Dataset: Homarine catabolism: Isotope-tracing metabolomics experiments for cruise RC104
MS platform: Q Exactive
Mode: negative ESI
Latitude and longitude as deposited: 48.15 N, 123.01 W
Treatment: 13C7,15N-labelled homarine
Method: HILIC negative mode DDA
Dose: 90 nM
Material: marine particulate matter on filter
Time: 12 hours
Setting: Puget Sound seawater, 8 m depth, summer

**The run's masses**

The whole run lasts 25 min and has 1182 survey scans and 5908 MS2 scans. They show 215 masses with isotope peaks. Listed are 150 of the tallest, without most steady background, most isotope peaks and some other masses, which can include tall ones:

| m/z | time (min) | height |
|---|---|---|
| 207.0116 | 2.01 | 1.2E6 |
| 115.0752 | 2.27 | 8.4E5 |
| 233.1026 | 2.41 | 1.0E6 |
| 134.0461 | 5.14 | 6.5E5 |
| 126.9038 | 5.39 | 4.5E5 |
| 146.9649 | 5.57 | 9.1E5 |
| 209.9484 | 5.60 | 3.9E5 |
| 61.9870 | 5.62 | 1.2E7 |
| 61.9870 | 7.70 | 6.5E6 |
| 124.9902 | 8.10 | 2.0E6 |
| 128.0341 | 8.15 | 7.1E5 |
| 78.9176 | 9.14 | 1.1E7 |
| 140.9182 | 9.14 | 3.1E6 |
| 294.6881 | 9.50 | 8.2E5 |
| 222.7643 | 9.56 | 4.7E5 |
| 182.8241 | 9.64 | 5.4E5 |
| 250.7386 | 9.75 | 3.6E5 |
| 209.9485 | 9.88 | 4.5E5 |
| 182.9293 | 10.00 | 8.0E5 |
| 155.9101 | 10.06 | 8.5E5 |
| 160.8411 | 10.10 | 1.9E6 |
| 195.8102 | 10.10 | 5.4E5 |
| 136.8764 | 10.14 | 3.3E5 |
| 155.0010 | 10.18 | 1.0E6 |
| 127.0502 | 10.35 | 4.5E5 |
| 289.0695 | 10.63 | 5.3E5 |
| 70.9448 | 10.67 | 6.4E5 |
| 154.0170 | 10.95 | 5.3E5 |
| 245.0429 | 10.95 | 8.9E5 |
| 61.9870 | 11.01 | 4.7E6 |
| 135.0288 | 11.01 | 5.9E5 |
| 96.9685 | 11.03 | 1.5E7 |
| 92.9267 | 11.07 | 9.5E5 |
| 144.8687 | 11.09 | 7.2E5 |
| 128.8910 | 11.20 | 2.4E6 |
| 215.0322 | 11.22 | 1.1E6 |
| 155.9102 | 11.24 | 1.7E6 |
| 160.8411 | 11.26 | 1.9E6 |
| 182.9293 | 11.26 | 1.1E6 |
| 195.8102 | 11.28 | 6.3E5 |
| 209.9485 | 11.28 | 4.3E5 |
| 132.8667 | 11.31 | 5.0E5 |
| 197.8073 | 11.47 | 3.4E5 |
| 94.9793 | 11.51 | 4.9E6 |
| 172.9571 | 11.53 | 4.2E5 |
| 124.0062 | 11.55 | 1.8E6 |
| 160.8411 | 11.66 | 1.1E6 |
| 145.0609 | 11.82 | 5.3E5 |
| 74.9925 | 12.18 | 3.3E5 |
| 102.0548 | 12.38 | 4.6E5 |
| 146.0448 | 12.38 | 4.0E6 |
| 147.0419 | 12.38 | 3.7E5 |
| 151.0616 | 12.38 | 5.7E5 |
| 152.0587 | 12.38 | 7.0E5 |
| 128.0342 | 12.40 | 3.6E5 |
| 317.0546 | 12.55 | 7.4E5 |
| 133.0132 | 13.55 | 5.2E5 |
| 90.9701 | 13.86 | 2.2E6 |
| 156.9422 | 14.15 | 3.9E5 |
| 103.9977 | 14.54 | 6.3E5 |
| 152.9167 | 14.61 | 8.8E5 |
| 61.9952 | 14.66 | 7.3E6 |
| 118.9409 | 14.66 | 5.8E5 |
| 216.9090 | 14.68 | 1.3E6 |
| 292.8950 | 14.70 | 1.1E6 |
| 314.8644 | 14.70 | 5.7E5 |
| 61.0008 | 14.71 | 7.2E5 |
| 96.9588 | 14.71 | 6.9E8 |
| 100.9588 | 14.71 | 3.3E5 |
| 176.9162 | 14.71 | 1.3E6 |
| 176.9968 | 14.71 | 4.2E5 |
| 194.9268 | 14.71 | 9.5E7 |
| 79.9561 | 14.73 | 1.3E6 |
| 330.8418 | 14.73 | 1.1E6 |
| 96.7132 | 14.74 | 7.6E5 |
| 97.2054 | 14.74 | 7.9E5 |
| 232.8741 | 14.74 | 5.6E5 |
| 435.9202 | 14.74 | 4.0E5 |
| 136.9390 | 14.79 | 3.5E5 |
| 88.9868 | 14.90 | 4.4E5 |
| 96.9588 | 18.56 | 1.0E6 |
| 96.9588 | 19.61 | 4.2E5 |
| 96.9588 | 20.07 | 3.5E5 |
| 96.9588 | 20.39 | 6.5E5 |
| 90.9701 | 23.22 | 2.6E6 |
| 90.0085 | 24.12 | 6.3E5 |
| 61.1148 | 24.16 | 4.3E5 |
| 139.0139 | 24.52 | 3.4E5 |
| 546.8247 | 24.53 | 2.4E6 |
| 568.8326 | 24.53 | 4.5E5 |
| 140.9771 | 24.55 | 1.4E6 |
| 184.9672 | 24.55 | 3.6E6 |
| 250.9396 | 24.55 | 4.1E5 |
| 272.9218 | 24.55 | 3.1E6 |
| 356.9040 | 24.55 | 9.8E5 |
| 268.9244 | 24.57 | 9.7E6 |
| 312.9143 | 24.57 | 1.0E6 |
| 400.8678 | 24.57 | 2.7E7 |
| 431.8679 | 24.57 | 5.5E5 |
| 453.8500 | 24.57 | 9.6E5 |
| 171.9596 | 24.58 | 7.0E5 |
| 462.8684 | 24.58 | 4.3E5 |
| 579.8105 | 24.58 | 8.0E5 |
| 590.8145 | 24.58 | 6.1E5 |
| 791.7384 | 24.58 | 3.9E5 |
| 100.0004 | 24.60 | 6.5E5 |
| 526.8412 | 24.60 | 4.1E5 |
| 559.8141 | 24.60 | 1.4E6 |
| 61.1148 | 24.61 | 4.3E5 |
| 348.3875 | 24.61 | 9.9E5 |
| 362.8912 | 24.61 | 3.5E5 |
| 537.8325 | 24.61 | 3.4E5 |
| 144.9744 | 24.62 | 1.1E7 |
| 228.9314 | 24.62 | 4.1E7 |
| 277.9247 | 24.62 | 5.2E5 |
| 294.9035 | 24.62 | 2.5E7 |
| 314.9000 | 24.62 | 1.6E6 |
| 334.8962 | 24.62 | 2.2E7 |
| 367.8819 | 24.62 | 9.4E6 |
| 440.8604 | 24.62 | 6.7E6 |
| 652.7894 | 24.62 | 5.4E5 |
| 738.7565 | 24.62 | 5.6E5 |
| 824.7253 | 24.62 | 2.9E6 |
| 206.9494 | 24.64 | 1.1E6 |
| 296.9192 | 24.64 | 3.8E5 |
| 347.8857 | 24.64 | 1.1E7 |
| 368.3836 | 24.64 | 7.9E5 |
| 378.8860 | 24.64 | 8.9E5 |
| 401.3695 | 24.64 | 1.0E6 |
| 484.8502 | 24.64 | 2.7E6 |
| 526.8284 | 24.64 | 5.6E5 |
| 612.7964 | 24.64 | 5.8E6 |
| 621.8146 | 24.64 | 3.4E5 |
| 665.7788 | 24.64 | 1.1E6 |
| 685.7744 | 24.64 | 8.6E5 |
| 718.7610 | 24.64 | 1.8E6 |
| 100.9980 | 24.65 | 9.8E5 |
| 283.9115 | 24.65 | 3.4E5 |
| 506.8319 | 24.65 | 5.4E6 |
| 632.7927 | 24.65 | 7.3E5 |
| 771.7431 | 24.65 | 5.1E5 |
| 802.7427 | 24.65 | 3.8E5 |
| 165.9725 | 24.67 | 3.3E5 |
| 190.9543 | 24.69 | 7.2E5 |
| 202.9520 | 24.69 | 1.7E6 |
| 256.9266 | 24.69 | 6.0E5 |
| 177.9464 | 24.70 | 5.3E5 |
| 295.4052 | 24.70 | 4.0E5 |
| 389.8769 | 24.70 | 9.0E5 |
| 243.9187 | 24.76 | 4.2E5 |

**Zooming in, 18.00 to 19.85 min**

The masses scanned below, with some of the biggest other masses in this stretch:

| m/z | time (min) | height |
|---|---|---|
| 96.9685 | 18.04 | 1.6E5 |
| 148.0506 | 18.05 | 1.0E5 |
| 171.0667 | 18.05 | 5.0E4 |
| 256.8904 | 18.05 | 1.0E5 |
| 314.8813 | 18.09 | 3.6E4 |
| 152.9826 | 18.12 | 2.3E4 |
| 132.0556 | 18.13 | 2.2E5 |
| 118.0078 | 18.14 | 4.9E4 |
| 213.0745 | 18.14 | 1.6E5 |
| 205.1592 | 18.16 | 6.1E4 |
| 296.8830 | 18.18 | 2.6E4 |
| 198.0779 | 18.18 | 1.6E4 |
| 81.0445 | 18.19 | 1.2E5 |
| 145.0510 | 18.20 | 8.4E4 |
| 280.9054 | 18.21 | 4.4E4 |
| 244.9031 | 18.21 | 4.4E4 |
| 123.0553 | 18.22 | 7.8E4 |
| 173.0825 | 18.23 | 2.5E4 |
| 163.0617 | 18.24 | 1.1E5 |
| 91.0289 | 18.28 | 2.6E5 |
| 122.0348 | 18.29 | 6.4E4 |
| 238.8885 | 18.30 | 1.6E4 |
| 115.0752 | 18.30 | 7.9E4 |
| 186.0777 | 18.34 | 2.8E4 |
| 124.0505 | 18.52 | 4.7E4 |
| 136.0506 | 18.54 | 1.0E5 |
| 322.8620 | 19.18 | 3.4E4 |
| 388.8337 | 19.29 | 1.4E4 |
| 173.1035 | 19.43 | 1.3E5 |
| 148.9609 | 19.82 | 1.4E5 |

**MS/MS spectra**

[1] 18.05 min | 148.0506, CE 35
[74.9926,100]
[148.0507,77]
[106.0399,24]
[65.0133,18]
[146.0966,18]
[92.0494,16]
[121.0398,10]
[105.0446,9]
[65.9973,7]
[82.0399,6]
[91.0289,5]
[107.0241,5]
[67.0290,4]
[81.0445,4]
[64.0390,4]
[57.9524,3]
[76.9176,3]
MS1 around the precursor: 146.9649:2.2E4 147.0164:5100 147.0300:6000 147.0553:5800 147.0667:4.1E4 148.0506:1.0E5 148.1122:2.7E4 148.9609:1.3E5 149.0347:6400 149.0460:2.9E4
Mass differences fit C2H2O to 106.0399. Fragments with one fitting formula: 106.0399 C5H4N3-, 105.0446 C6H5N2-, 92.0494 C6H6N-, 91.0289 C5H3N2-, 82.0399 C3H4N3-.

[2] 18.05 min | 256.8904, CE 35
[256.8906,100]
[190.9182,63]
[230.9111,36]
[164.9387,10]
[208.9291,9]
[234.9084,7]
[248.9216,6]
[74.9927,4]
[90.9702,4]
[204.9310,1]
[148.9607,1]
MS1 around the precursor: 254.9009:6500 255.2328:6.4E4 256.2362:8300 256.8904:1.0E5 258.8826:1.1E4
Reads as inorganic or metal-containing ion. Estimated probability 0.80.

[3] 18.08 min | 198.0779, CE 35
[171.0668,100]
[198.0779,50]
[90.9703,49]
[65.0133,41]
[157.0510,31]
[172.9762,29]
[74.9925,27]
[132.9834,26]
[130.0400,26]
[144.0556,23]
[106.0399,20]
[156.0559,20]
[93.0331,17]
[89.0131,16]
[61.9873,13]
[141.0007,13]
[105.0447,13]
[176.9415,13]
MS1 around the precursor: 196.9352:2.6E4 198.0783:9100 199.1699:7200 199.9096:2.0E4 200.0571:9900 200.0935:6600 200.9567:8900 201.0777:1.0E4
Fragments with one fitting formula: 106.0399 C5H4N3-, 105.0447 C6H5N2-.

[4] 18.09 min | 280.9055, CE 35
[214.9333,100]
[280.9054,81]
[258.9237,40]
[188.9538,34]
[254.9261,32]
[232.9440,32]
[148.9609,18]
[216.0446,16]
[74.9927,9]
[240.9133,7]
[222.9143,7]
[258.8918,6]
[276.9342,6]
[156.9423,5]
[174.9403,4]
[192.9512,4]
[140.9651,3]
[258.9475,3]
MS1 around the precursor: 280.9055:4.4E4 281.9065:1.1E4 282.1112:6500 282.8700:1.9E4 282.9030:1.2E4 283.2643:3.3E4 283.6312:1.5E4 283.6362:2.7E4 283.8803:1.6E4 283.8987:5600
Reads as inorganic or metal-containing ion. Estimated probability 0.80.

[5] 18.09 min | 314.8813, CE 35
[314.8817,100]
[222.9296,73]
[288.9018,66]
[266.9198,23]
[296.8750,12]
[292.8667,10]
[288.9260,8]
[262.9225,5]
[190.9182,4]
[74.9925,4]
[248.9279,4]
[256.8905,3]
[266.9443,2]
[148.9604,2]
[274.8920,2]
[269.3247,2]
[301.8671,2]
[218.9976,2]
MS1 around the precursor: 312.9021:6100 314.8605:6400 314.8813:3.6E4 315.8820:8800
Reads as inorganic or metal-containing ion. This scan alone may not settle the call. Estimated probability 0.78.

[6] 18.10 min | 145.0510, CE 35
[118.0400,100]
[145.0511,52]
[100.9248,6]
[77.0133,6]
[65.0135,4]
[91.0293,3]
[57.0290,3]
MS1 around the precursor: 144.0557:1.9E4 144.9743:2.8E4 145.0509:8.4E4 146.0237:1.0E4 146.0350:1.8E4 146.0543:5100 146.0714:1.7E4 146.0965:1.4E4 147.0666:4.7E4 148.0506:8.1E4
C7H5N4-; most likely C7H6N4 as [M-H]-. No structure assigned. Estimated probability 0.80.
Peak assignments: 145.0511 C7H5N4- (precursor) | 118.0400 C6H4N3- (HCN lost) | 77.0133 C4HN2- (C3H4N2 lost)

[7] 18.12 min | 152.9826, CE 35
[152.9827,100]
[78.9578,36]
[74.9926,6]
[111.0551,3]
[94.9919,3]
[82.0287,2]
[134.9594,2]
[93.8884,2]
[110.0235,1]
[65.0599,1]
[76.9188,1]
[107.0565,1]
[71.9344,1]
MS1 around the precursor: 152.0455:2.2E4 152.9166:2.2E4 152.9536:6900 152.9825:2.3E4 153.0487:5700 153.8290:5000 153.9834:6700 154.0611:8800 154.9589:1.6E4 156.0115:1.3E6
No annotation. The spectrum may be mixed.

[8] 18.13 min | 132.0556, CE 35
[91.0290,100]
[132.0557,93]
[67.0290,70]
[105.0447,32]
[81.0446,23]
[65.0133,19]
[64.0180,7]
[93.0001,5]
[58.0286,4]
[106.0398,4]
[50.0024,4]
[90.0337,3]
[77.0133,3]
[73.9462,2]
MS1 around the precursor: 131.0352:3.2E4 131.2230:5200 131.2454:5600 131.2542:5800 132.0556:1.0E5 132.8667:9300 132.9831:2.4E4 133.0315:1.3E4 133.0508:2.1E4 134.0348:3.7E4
Mass differences fit HCN to 105.0447. Fragments with one fitting formula: 105.0447 C6H5N2-, 91.0290 C5H3N2-, 64.0180 C4H2N-.

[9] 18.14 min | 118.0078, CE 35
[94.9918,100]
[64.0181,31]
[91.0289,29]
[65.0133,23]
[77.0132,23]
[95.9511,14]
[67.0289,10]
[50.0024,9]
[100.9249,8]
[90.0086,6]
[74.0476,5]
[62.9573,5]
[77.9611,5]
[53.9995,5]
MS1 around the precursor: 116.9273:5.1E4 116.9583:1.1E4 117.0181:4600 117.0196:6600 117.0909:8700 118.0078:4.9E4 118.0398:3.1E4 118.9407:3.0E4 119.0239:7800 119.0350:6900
No annotation.

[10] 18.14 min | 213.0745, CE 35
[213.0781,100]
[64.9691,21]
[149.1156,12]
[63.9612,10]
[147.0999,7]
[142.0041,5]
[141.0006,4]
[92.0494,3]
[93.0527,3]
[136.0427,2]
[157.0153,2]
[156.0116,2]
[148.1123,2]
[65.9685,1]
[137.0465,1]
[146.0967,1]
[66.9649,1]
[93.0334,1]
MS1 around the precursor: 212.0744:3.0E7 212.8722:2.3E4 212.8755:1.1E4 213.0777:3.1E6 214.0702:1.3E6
Fragments with one fitting formula: 146.0967 C10H12N-, 92.0494 C6H6N-. The spectrum may be mixed.

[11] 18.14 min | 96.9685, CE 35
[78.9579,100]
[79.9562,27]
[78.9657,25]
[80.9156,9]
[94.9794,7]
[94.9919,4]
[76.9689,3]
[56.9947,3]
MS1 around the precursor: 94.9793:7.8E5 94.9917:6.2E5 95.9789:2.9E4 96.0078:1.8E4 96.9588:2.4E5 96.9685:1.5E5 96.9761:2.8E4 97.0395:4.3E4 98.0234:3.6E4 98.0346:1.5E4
Reads as inorganic or metal-containing ion. Estimated probability 0.80. The spectrum may be mixed.

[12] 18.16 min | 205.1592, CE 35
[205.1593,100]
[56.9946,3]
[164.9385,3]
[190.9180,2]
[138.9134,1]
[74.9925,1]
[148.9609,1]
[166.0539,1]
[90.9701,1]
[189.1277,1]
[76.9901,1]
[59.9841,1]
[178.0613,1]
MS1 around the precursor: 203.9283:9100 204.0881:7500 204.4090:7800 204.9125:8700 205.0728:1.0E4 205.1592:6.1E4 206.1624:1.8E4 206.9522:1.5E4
Best ion formula, uncertain: C14H21O-. This scan alone may not settle the call.

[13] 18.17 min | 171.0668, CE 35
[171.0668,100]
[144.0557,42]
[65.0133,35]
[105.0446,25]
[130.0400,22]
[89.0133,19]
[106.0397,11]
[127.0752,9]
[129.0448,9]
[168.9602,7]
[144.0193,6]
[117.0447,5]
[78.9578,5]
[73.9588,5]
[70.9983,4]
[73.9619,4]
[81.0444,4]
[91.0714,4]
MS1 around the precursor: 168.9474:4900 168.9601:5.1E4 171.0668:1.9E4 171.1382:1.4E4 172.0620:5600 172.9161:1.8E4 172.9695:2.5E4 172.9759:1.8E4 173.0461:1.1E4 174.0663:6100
Best ion formula, uncertain: C9H7N4-. The call may need more than this one scan. Estimated probability 0.77.
Possible structures for C9H8N4 [M-H]- (probability): 2-(2-phenylhydrazinyl)propanedinitrile, N#CC(C#N)NNc1ccccc1 0.14 | CC(CC(C#N)C#N)C(C#N)C#N (in silico) 0.05 | 2-ethylpropane-1,1,3,3-tetracarbonitrile, CCC(C(C#N)C#N)C(C#N)C#N 0.04 | something else 0.77
Peak assignments: 171.0668 C9H7N4- (precursor) | 144.0557 C8H6N3- (HCN lost) | 130.0400 C7H4N3- (C2H3N lost) | 129.0448 C8H5N2- (CH2N2 lost) | 117.0447 C7H5N2- (C2H2N2 lost) | 106.0397 C5H4N3- (C4H3N lost) | 105.0446 C6H5N2- (C3H2N2 lost) | 65.0133 C3HN2-

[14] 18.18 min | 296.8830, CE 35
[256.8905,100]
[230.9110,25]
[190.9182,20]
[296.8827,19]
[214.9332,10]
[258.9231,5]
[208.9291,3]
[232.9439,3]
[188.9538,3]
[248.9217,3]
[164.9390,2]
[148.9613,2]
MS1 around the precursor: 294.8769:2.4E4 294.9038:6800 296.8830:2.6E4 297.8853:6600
Reads as inorganic or metal-containing ion. Estimated probability 0.80.

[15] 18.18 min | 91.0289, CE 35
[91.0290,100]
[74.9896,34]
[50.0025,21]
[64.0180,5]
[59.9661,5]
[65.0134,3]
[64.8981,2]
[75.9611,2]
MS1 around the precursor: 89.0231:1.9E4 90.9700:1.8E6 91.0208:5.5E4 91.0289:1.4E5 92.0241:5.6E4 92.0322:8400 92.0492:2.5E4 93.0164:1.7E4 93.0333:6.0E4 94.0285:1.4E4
Fragments with one fitting formula: 64.0180 C4H2N-. The spectrum may be mixed.

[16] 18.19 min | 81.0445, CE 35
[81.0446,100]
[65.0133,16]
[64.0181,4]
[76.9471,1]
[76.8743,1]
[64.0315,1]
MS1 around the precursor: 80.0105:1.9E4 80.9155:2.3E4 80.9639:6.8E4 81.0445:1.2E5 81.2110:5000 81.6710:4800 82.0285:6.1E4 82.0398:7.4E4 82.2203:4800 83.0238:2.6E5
Mass differences fit NH3 to 64.0181. Fragments with one fitting formula: 64.0181 C4H2N-.

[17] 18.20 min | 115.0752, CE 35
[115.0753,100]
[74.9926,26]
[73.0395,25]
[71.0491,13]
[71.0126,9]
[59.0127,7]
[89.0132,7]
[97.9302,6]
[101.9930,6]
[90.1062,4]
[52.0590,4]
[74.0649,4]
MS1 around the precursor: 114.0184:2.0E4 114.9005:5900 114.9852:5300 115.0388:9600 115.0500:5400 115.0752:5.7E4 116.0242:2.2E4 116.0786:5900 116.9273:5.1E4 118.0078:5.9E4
Mass differences fit C4H8 to 59.0127. Fragments with one fitting formula: 73.0395 C2H5N2O-, 71.0126 C3H3O2-, 59.0127 C2H3O2-.

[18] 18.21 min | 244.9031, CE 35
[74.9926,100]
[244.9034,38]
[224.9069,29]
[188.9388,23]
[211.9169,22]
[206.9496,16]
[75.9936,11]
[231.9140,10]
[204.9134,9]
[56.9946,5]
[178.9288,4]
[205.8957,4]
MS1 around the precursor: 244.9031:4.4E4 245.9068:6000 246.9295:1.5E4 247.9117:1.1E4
Reads as inorganic or metal-containing ion. Estimated probability 0.80.

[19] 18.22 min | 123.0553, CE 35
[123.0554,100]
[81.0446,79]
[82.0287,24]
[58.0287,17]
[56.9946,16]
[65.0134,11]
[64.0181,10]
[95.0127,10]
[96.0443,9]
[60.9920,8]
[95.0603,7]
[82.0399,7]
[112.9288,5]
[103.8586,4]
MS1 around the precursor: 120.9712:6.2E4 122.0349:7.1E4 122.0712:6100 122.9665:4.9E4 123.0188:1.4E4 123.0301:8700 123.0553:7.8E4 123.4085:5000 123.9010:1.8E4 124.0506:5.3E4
Mass differences fit HCN to 96.0443, C2H2O to 81.0446. Fragments with one fitting formula: 95.0603 C5H7N2-, 82.0399 C3H4N3-, 82.0287 C4H4NO-, 81.0446 C4H5N2-, 64.0181 C4H2N-.

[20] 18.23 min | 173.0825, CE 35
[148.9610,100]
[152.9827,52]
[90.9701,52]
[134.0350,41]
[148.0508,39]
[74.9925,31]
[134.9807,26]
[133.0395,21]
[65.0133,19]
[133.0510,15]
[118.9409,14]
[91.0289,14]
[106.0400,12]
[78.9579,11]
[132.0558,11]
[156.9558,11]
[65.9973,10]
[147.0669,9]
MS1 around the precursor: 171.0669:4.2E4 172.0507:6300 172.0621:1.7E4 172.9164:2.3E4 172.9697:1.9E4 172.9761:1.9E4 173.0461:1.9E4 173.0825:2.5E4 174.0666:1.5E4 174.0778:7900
Fragments with one fitting formula: 106.0400 C5H4N3-, 91.0289 C5H3N2-. The spectrum may be mixed.

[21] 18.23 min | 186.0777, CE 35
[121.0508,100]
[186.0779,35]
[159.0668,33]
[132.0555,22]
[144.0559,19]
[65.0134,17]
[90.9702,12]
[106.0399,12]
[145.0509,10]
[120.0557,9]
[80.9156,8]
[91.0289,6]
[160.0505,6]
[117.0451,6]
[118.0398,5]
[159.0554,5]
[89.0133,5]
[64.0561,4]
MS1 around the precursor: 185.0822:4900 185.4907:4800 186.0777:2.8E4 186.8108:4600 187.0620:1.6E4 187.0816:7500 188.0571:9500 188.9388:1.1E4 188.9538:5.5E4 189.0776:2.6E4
Fragments with one fitting formula: 132.0555 C7H6N3-, 118.0398 C6H4N3-, 117.0451 C7H5N2-, 106.0399 C5H4N3-, 91.0289 C5H3N2-.

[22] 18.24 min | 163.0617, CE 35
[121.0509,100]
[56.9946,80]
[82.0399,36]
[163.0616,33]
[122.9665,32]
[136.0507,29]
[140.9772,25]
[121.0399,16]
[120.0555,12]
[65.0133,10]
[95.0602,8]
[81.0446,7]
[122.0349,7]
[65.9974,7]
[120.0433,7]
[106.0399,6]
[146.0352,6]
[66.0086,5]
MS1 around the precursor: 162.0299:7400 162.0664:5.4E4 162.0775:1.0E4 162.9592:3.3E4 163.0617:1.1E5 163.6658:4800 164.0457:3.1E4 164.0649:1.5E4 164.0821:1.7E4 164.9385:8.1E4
Best ion formula, uncertain: C7H7N4O-. This ion alone may not settle the call. Estimated probability 0.61.
Peak assignments: 163.0616 C7H7N4O- (precursor) | 146.0352 C7H4N3O- (NH3 lost) | 136.0507 C6H6N3O- (HCN lost) | 122.0349 C5H4N3O- (C2H3N lost) | 121.0509 C5H5N4- (C2H2O lost) | 121.0399 C6H5N2O- (CH2N2 lost) | 120.0555 C6H6N3- (HNCO lost) | 106.0399 C5H4N3- (C2H3NO lost) | 95.0602 C5H7N2- (C2N2O lost) | 82.0399 C3H4N3- (C4H3NO lost) | 81.0446 C4H5N2- (C3H2N2O lost) | 65.9974 C3NO- (C4H7N3 lost) | 65.0133 C3HN2- (C4H6N2O lost)

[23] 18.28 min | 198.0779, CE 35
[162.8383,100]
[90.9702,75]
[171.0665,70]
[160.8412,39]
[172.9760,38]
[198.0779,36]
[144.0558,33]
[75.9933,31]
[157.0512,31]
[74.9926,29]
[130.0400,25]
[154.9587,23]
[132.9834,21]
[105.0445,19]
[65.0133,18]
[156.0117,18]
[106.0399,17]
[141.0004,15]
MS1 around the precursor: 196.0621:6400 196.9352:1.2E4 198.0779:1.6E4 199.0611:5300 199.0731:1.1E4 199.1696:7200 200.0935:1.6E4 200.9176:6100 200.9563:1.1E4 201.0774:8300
Mass differences fit HCN to 171.0665. Fragments with one fitting formula: 106.0399 C5H4N3-, 105.0445 C6H5N2-.

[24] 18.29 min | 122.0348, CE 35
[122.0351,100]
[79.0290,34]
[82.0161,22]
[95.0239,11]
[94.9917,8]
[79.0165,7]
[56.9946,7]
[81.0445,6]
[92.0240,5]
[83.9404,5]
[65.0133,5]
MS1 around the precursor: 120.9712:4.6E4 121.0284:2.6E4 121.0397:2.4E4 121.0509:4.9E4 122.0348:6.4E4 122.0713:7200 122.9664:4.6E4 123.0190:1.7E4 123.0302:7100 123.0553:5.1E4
Mass differences fit HCN to 95.0239, CH2O to 92.0240, HNCO to 79.0290. Fragments with one fitting formula: 95.0239 C4H3N2O-, 92.0240 C4H2N3-, 79.0290 C4H3N2-.

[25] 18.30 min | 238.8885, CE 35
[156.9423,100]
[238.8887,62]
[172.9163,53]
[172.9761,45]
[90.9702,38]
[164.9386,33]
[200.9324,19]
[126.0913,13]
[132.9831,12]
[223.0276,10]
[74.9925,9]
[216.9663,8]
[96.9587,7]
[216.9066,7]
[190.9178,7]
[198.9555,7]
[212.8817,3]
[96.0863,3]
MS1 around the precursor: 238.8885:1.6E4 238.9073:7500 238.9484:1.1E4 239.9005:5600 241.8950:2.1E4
Reads as inorganic or metal-containing ion. Estimated probability 0.80. The spectrum may be mixed.

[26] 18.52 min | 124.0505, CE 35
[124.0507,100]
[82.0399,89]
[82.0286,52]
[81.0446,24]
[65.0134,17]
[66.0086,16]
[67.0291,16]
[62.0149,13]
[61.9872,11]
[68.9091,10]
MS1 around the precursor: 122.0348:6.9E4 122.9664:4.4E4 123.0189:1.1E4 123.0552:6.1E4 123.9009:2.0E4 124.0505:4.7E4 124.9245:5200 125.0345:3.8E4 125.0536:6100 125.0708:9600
The ion is C5H6N3O-. Estimated probability 0.92.
Peak assignments: 124.0507 C5H6N3O- (precursor) | 82.0399 C3H4N3- (C2H2O lost) | 82.0286 C4H4NO- (CH2N2 lost) | 81.0446 C4H5N2- (HNCO lost) | 67.0291 C3H3N2- (C2H3NO lost) | 65.0134 C3HN2- (C2H5NO lost)

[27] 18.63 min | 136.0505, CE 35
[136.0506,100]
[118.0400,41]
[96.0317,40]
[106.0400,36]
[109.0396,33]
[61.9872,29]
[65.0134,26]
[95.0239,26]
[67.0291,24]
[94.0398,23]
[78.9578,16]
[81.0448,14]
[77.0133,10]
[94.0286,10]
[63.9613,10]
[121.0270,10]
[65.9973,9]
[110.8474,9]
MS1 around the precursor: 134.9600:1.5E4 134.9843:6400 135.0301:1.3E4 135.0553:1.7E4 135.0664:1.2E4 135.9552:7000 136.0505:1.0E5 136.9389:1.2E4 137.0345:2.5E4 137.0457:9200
The ion is C6H6N3O-. Estimated probability 0.91.
Peak assignments: 136.0506 C6H6N3O- (precursor) | 121.0270 C5H3N3O-• | 118.0400 C6H4N3- (H2O lost) | 109.0396 C5H5N2O- (HCN lost) | 106.0400 C5H4N3- (CH2O lost) | 96.0317 C4H4N2O-• | 95.0239 C4H3N2O- (C2H3N lost) | 94.0398 C4H4N3- (C2H2O lost) | 94.0286 C5H4NO- (CH2N2 lost) | 81.0448 C4H5N2- (C2HNO lost) | 77.0133 C4HN2- (C2H5NO lost) | 67.0291 C3H3N2- (C3H3NO lost) | 65.9973 C3NO- (C3H6N2 lost) | 65.0134 C3HN2- (C3H5NO lost)

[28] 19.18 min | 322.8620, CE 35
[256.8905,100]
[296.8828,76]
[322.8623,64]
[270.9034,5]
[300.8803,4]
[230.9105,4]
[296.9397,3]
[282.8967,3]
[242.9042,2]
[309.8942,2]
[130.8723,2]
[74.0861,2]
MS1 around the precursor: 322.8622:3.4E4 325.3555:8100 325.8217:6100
Reads as inorganic or metal-containing ion. Estimated probability 0.80.

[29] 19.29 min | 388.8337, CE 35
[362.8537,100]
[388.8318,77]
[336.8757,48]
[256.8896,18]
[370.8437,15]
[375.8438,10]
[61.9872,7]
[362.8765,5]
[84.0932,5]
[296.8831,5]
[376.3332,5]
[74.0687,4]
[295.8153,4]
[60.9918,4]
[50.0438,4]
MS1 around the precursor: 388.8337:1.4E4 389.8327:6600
Reads as inorganic or metal-containing ion. Estimated probability 0.80.

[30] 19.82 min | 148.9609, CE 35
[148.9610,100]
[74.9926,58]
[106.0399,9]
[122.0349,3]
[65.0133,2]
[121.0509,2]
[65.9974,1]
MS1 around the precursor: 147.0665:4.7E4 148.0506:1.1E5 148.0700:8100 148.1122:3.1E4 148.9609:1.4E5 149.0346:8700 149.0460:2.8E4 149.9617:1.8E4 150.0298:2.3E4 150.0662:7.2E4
Unknown.

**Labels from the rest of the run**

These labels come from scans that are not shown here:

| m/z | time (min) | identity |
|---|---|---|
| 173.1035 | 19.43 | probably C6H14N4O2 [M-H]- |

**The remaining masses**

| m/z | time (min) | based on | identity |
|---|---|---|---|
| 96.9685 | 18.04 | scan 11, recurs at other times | probably an inorganic or metal-containing ion (perhaps background, or a peak's tail) |
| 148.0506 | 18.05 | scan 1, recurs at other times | not assigned (perhaps background, or a peak's tail) |
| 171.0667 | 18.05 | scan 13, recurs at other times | tentatively C9H7N4- (perhaps background, or a peak's tail) |
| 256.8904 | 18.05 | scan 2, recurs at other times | probably an inorganic or metal-containing ion (perhaps background, or a peak's tail) |
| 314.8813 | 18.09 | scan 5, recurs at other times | probably an inorganic or metal-containing ion (perhaps background, or a peak's tail) |
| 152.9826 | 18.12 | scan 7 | not assigned |
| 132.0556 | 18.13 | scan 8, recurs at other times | not assigned (perhaps background, or a peak's tail) |
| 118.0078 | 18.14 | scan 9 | not assigned |
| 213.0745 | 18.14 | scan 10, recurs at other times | not assigned (perhaps background, or a peak's tail) |
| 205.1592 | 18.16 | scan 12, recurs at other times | tentatively C14H21O- (perhaps background, or a peak's tail) |
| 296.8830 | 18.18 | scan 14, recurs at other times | probably an inorganic or metal-containing ion (perhaps background, or a peak's tail) |
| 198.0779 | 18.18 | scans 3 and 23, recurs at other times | not assigned (perhaps background, or a peak's tail) |
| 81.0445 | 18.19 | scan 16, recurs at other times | not assigned (perhaps background, or a peak's tail) |
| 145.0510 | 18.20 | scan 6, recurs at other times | probably C7H6N4 [M-H]- (perhaps background, or a peak's tail) |
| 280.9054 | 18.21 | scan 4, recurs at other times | probably an inorganic or metal-containing ion (perhaps background, or a peak's tail) |
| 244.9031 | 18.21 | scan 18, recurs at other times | probably an inorganic or metal-containing ion (perhaps background, or a peak's tail) |
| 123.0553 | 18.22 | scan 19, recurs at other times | not assigned (perhaps background, or a peak's tail) |
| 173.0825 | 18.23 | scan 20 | not assigned |
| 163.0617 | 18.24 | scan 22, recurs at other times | tentatively C7H7N4O- (perhaps background, or a peak's tail) |
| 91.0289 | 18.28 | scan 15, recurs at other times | not assigned (perhaps background, or a peak's tail) |
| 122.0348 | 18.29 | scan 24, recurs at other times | not assigned (perhaps background, or a peak's tail) |
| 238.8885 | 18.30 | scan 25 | probably an inorganic or metal-containing ion |
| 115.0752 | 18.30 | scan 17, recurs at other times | not assigned (perhaps background, or a peak's tail) |
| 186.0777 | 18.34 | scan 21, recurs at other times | not assigned (perhaps background, or a peak's tail) |
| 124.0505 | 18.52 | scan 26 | C5H6N3O- |
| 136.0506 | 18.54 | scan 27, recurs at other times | C6H6N3O- (perhaps background, or a peak's tail) |
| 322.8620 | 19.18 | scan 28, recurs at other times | probably an inorganic or metal-containing ion (perhaps background, or a peak's tail) |
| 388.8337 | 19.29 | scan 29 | probably an inorganic or metal-containing ion |
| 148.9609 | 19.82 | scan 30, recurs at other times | not assigned (perhaps background, or a peak's tail) |